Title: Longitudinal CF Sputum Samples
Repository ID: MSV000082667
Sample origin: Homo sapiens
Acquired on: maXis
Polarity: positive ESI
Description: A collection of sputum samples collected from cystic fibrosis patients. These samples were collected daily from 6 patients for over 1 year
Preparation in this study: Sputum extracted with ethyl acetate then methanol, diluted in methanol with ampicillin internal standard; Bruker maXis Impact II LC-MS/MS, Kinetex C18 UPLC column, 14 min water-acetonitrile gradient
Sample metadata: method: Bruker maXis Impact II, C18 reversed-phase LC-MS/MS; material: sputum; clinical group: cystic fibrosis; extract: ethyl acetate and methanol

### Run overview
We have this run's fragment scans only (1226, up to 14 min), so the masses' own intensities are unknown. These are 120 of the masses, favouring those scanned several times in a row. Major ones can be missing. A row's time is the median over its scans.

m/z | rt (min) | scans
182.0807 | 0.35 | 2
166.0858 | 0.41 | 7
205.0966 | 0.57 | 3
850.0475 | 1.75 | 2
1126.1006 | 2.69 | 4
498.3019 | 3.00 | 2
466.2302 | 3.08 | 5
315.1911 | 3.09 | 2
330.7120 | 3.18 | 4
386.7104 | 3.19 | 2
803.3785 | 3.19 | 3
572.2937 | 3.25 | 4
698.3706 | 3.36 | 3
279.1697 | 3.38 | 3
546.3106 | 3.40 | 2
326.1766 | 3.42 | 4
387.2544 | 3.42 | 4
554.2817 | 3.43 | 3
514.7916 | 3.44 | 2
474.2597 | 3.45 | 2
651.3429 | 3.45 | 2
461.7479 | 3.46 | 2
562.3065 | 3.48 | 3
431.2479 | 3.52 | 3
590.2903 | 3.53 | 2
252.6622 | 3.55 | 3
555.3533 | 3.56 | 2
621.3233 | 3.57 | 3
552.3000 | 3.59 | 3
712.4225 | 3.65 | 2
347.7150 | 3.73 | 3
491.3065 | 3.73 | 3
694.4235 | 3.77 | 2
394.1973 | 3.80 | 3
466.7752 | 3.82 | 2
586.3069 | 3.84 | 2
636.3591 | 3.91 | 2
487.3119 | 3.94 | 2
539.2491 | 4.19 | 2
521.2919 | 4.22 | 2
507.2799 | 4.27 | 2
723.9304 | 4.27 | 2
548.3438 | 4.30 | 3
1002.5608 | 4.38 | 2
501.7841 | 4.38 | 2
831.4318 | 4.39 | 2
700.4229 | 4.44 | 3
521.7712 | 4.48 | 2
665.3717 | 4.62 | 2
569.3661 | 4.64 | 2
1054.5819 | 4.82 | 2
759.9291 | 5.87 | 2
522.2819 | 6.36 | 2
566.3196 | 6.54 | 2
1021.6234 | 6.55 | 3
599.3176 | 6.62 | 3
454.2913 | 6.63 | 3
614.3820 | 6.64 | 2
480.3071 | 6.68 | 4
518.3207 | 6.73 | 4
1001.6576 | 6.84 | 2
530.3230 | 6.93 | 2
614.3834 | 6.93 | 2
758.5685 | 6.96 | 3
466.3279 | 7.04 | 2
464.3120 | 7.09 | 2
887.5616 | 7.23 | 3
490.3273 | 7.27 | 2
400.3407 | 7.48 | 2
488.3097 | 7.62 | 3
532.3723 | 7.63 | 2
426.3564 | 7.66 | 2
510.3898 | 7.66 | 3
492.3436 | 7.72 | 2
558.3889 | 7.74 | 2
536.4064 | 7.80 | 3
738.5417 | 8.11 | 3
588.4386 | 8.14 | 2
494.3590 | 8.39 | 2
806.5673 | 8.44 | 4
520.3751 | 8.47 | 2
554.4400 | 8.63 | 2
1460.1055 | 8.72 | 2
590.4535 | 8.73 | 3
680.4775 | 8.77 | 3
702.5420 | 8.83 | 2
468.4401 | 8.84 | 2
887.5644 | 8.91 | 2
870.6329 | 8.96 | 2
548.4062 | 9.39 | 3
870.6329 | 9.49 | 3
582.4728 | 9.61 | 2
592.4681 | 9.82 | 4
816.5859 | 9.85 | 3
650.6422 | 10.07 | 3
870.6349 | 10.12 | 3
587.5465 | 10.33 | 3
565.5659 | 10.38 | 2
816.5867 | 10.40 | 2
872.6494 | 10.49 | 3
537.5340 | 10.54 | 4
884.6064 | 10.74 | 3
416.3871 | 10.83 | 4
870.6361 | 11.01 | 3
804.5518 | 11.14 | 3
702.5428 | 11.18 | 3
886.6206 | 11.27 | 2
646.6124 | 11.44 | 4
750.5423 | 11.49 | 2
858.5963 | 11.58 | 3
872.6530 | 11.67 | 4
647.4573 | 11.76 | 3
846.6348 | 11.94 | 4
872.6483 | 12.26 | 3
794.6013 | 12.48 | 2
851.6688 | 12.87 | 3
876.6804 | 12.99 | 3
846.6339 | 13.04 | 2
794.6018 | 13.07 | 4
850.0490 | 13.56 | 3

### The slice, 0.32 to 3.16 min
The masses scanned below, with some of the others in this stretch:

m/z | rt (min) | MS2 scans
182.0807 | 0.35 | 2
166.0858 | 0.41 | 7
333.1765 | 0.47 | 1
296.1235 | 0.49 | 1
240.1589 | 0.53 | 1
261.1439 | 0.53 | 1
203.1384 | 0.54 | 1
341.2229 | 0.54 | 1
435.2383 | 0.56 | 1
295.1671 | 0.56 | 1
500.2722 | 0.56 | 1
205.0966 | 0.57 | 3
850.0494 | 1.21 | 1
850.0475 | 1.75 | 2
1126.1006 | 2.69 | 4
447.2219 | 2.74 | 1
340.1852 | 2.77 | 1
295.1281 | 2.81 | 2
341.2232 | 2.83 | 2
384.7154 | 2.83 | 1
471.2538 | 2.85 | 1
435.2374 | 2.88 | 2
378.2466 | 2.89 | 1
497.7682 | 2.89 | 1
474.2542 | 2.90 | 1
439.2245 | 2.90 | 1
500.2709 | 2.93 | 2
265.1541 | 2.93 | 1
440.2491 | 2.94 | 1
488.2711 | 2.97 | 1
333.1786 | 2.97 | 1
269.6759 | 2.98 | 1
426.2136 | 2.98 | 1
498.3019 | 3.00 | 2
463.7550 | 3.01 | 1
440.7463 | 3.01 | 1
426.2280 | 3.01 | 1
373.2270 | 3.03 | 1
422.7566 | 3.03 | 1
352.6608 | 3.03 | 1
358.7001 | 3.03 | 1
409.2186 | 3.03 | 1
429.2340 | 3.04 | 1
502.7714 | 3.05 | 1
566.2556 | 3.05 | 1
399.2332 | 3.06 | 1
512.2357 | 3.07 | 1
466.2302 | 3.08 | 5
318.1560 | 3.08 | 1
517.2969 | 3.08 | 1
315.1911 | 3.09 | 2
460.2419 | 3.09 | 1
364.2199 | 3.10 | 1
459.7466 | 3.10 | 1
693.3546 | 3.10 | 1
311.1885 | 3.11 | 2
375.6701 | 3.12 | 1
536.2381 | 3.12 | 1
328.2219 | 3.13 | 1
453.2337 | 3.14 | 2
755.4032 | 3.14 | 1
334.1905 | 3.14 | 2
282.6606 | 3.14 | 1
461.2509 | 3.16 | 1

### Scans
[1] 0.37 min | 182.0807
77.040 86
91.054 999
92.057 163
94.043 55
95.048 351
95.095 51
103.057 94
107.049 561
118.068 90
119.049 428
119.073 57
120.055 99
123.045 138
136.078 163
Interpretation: Ion formula probably C9H12NO3+. This spectrum alone may not be enough to confirm it.
Peak assignments: 91.054: C7H7+ (loss of C2H5NO3); 95.048: C6H7O+ (loss of C3H5NO2); 107.049: C7H7O+ (loss of C2H5NO2); 119.049: C8H7O+ (loss of CH5NO2)

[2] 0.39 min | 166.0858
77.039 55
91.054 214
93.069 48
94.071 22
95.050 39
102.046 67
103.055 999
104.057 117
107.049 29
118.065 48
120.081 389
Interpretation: Tentatively Phenylalanine, NC(Cc1ccccc1)C(=O)O (C9H11NO2, [M+H]+).
Peak assignments: 77.039: C6H5+ (loss of C3H7NO2); 91.054: C7H7+ (loss of C2H5NO2); 103.055: C8H7+ (loss of CH5NO2); 118.065: C8H8N+ (loss of CH4O2); 120.081: C8H10N+ (loss of CH2O2)
Structure candidates for C9H11NO2 [M+H]+, most likely first: Phenylalanine, NC(Cc1ccccc1)C(=O)O (68%); other (32%)

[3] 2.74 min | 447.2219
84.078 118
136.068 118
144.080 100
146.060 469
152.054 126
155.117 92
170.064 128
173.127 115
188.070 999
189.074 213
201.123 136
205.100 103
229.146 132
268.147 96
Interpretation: Low-mass fragments fit 155.117 C8H15N2O+, 144.080 C10H10N+.

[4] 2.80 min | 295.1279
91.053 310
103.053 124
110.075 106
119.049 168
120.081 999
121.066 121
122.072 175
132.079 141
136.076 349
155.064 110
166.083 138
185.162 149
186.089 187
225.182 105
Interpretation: Ion C14H19N2O5+, likely [M+H]+ of C14H18N2O5; structure open. Class: Carboxylic acids and derivatives.
Peak assignments: 91.053: C7H7+; 119.049: C8H7O+; 120.081: C8H10N+; 122.072: C8H10O+•; 136.076: C8H10NO+
Structure candidates for C14H18N2O5 [M+H]+, most likely first: Glutamylphenylalanine, NC(CCC(=O)NC(Cc1ccccc1)C(=O)O)C(=O)O (26%); Gaburedin A, O=C(O)CCCNC(=O)NC(Cc1ccccc1)C(=O)O (5%); other (69%)

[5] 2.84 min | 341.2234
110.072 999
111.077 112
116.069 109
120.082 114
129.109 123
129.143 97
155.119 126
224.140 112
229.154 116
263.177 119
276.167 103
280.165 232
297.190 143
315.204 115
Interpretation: Neutral losses: C6H6 to 263.177.

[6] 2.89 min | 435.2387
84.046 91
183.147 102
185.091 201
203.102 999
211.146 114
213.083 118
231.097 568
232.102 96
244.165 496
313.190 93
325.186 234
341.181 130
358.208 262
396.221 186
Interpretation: No annotation.

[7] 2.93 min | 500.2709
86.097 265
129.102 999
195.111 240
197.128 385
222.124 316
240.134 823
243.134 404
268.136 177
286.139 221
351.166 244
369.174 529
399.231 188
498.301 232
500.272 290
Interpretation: Low-mass fragments fit 129.102 C6H13N2O+.

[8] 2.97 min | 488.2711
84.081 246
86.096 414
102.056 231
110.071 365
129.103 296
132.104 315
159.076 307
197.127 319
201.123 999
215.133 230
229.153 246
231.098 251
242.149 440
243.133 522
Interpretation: Ion formula probably C21H38N5O8+. This scan alone may not settle the call.
Peak assignments: 84.081: C5H10N+; 86.096: C5H12N+; 110.071: C5H8N3+; 129.103: C6H13N2O+; 159.076: C6H11N2O3+; 197.127: C10H17N2O2+; 201.123: C9H17N2O3+; 229.153: C11H21N2O3+; 242.149: C11H20N3O3+; 243.133: C11H19N2O4+

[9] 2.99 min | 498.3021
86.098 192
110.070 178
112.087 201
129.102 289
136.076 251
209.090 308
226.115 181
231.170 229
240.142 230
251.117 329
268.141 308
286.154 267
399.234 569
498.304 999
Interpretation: Ion C22H40N7O6+, likely [M+H]+ of C22H39N7O6; structure open. This scan alone may not settle the call.
Peak assignments: 110.070: C5H8N3+; 112.087: C5H10N3+; 129.102: C6H13N2O+; 209.090: C8H11N5O2+•; 231.170: C11H23N2O3+; 251.117: C16H15N2O+; 268.141: C13H20N2O4+•; 399.234: C17H31N6O5+ (loss of C5H9NO); 498.304: C22H40N7O6+ (precursor)
Structure candidates for C22H39N7O6 [M+H]+, most likely first: CC(C)CC(NC(=O)C(CCCNC(=N)N)NC(=O)C1CCC(=O)N1)C(=O)NC(C(=O)O)C(C)C (in silico) (10%); CCC(C)C(NC(=O)C(CCCNC(=N)N)NC(=O)C1CCC(=O)N1)C(=O)NC(C(=O)O)C(C)C (in silico) (4%); other (86%)

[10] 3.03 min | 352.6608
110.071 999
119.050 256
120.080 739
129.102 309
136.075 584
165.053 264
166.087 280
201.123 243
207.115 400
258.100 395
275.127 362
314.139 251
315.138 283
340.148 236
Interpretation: Low-mass fragments fit 136.075 C8H10NO+, 129.102 C6H13N2O+, 110.071 C5H8N3+. Commonly read as 136.075 (tyrosine immonium), 110.071 (histidine immonium), though other structures fit.

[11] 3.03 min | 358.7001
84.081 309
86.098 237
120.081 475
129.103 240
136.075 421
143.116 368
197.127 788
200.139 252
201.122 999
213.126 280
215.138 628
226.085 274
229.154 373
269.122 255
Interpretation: Low-mass fragments fit 136.075 C8H10NO+, 120.081 C8H10N+, 84.081 C5H10N+. Commonly read as 136.075 (tyrosine immonium), 120.081 (phenylalanine immonium), 84.081 (lysine or pipecolate immonium), though other structures fit.

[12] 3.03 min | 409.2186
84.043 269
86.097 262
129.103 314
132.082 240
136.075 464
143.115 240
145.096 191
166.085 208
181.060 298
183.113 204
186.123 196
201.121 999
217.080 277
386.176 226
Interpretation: Low-mass fragments fit 145.096 C6H13N2O2+, 136.075 C8H10NO+, 86.097 C5H12N+. Commonly read as 136.075 (tyrosine immonium), 86.097 (leucine or isoleucine immonium), though other structures fit.

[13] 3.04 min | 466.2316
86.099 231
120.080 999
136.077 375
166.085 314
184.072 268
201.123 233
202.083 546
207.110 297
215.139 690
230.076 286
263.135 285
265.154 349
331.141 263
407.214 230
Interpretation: Low-mass fragments fit 120.080 C8H10N+. Commonly read as 120.080 (phenylalanine immonium), though other structures fit.

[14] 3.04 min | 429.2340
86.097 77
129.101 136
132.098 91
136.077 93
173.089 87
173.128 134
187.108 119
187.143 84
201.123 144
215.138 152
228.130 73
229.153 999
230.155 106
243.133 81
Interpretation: Low-mass fragments fit 173.128 C8H17N2O2+.

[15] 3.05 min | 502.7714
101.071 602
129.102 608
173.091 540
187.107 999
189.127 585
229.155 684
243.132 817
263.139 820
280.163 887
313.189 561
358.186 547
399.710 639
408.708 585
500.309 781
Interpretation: Low-mass fragments fit 173.091 C7H13N2O3+, 129.102 C6H13N2O+.

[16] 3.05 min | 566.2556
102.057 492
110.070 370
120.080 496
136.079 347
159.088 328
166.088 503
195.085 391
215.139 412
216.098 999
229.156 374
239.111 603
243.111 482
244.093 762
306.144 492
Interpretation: Not annotated.

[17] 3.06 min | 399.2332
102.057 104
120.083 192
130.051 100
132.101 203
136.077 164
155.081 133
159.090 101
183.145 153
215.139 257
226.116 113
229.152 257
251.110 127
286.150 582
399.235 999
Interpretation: Ion C17H31N6O5+, likely [M+H]+ of C17H30N6O5; structure open. This scan alone may not settle the call.
Peak assignments: 132.101: C6H14NO2+; 155.081: C7H11N2O2+; 159.090: C10H11N2+; 215.139: C10H19N2O3+; 226.116: C8H14N6O2+•; 251.110: C6H15N6O5+; 286.150: C11H20N5O4+; 399.235: C17H31N6O5+ (precursor)

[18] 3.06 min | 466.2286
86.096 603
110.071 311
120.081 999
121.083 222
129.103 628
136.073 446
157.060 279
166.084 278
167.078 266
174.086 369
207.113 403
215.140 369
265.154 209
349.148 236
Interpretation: Ion C21H32N5O7+, likely [M+H]+ of C21H31N5O7; structure open. This scan alone may not settle the call.
Peak assignments: 86.096: C5H12N+; 110.071: C5H8N3+; 120.081: C8H10N+; 157.060: C6H9N2O3+; 174.086: C6H12N3O3+; 207.113: C11H15N2O2+; 265.154: C14H21N2O3+
Structure candidates for C21H31N5O7 [M+H]+, most likely first: CC(C)C(NC(=O)C(Cc1ccccc1)NC(=O)C(CO)NC(=O)C(N)CC(N)=O)C(=O)O (in silico) (11%); other (89%)

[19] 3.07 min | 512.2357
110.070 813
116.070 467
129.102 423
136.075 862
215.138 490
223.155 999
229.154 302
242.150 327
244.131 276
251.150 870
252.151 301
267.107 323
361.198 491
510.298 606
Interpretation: Low-mass fragments fit 129.102 C6H13N2O+, 116.070 C5H10NO2+.

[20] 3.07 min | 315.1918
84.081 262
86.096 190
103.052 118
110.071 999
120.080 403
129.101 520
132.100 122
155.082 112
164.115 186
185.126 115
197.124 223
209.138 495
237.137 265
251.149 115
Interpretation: Ion formula probably C15H27N2O5+. This scan alone may not settle the call.

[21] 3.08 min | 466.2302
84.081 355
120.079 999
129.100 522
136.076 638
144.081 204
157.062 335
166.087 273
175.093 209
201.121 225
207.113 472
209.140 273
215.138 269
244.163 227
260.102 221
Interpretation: Low-mass fragments fit 144.081 C10H10N+.

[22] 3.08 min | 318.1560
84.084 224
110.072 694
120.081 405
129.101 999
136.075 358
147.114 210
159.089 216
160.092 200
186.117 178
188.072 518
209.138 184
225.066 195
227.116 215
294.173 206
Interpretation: Low-mass fragments fit 136.075 C8H10NO+. Commonly read as 136.075 (tyrosine immonium), though other structures fit.

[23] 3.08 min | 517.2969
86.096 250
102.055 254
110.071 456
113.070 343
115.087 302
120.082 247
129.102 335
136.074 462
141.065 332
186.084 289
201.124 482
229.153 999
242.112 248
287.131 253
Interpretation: Ion C22H41N6O8+, likely [M+H]+ of C22H40N6O8; structure open. This scan alone may not settle the call.
Peak assignments: 86.096: C5H12N+; 102.055: C4H8NO2+; 110.071: C5H8N3+; 113.070: C5H9N2O+; 115.087: C5H11N2O+; 129.102: C6H13N2O+; 136.074: C8H10NO+; 141.065: C6H9N2O2+; 201.124: C9H17N2O3+; 229.153: C11H21N2O3+; 242.112: C8H14N6O3+•

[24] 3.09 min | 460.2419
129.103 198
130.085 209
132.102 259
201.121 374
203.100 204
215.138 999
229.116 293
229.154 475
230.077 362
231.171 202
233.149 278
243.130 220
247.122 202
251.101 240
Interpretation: Low-mass fragments fit 130.085 C6H12NO2+.

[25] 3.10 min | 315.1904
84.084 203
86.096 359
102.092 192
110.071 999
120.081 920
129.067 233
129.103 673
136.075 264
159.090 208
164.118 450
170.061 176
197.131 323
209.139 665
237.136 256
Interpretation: Ion formula probably C15H27N2O5+. This scan alone may not settle the call.

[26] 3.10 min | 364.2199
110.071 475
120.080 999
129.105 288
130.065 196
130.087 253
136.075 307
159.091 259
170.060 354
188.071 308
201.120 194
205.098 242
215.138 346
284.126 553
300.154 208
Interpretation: Low-mass fragments fit 159.091 C10H11N2+, 130.065 C9H8N+, 120.080 C8H10N+, 110.071 C5H8N3+. Commonly read as 159.091 (tryptophan immonium), 130.065 (indole methylene), 120.080 (phenylalanine immonium), though other structures fit.

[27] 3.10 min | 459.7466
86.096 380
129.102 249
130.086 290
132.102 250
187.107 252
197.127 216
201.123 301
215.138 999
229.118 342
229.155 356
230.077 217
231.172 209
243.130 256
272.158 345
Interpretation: Low-mass fragments fit 130.086 C6H12NO2+, 129.102 C6H13N2O+, 86.096 C5H12N+. Commonly read as 86.096 (leucine or isoleucine immonium), though other structures fit.

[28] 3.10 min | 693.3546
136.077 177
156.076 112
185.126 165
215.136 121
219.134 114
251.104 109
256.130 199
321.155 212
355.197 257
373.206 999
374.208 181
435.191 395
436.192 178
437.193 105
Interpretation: Low-mass fragments fit 156.076 C6H10N3O2+.

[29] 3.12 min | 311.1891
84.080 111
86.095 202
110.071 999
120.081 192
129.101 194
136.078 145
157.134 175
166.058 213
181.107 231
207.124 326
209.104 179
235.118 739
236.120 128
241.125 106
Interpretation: Low-mass fragments fit 110.071 C5H8N3+, 84.080 C5H10N+. Commonly read as 110.071 (histidine immonium), though other structures fit.

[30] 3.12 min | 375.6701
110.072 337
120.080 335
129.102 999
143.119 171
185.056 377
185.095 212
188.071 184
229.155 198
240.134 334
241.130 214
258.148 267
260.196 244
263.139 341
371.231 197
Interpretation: Low-mass fragments fit 129.102 C6H13N2O+, 120.080 C8H10N+. Commonly read as 120.080 (phenylalanine immonium), though other structures fit.

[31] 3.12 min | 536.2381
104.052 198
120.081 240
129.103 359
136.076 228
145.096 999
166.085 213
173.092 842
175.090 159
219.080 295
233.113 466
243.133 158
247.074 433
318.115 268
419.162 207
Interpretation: Ion formula probably C21H38N5O9S+.
Peak assignments: 104.052: C4H10NS+; 120.081: C8H10N+; 129.103: C6H13N2O+; 136.076: C8H10NO+; 145.096: C6H13N2O2+; 166.085: C9H12NO2+; 173.092: C7H13N2O3+; 175.090: C7H15N2OS+; 219.080: C16H11O+; 233.113: C9H17N2O5+; 243.133: C11H19N2O4+; 318.115: C11H18N4O7+•; 419.162: C15H25N5O9+•

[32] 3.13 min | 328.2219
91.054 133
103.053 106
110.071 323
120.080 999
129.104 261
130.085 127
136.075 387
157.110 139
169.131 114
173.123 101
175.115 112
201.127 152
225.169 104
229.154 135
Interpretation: Tentatively Ile-Pro-Val, CCC(C)C(N)C(=O)N1CCCC1C(=O)NC(C(=O)O)C(C)C or a related isomer (C16H29N3O4, [M+H]+). This scan alone may not settle the call.
Peak assignments: 91.054: C7H7+; 103.053: C8H7+; 110.071: C5H8N3+; 120.080: C8H10N+; 130.085: C6H12NO2+; 136.075: C8H10NO+; 201.127: C14H17O+; 229.154: C11H21N2O3+ (loss of C5H9NO)
Structure candidates for C16H29N3O4 [M+H]+, most likely first: Ile-Pro-Val, CCC(C)C(N)C(=O)N1CCCC1C(=O)NC(C(=O)O)C(C)C (25%); Leu-Pro-Val, CC(C)CC(N)C(=O)N1CCCC1C(=O)NC(C(=O)O)C(C)C (11%); other (64%)

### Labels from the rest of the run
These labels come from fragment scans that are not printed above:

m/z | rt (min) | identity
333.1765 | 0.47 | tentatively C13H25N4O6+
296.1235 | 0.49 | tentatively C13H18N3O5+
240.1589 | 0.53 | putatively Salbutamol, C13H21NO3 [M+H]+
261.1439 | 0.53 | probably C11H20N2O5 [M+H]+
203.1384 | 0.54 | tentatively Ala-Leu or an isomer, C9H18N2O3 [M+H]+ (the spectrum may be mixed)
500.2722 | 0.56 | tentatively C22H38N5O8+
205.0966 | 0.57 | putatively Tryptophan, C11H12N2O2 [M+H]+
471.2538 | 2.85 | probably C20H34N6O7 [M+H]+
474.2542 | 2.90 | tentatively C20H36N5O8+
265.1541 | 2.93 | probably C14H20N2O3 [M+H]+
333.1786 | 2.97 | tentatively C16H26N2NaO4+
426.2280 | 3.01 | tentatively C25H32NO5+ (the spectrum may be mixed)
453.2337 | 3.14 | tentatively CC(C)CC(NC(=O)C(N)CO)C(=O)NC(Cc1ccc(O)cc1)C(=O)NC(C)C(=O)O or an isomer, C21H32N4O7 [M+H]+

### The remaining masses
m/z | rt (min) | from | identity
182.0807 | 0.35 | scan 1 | tentatively C9H12NO3+
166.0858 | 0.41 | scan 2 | tentatively Phenylalanine, C9H11NO2 [M+H]+
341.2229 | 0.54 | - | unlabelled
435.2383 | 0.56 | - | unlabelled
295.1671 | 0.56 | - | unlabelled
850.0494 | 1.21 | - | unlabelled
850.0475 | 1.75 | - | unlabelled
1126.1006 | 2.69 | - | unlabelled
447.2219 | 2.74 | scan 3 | unlabelled
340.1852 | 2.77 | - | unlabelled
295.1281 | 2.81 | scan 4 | probably C14H18N2O5 [M+H]+
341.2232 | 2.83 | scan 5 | unlabelled
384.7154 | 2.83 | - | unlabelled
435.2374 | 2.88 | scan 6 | unlabelled
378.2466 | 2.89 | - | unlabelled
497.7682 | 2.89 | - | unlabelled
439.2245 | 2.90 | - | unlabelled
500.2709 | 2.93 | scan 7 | unlabelled
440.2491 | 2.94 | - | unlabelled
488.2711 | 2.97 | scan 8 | tentatively C21H38N5O8+
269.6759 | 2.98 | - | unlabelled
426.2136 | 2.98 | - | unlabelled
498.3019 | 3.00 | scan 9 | probably C22H39N7O6 [M+H]+
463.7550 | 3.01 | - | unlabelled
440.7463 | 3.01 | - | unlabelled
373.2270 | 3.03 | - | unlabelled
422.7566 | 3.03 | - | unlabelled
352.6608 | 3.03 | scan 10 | unlabelled
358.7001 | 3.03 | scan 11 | unlabelled
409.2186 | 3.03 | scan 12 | unlabelled
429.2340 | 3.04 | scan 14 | unlabelled
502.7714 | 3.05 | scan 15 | unlabelled
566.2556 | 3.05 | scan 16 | unlabelled
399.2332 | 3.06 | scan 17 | probably C17H30N6O5 [M+H]+
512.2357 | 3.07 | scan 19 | unlabelled
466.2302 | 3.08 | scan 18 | probably C21H31N5O7 [M+H]+
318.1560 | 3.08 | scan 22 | unlabelled
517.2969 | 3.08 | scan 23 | probably C22H40N6O8 [M+H]+
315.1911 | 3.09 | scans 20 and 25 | tentatively C15H27N2O5+
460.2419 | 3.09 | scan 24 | unlabelled
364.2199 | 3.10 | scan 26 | unlabelled
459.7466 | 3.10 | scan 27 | unlabelled
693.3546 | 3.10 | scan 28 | unlabelled
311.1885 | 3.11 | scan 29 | unlabelled
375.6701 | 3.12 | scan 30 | unlabelled
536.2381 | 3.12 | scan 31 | tentatively C21H38N5O9S+
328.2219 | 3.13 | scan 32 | tentatively Ile-Pro-Val or an isomer, C16H29N3O4 [M+H]+
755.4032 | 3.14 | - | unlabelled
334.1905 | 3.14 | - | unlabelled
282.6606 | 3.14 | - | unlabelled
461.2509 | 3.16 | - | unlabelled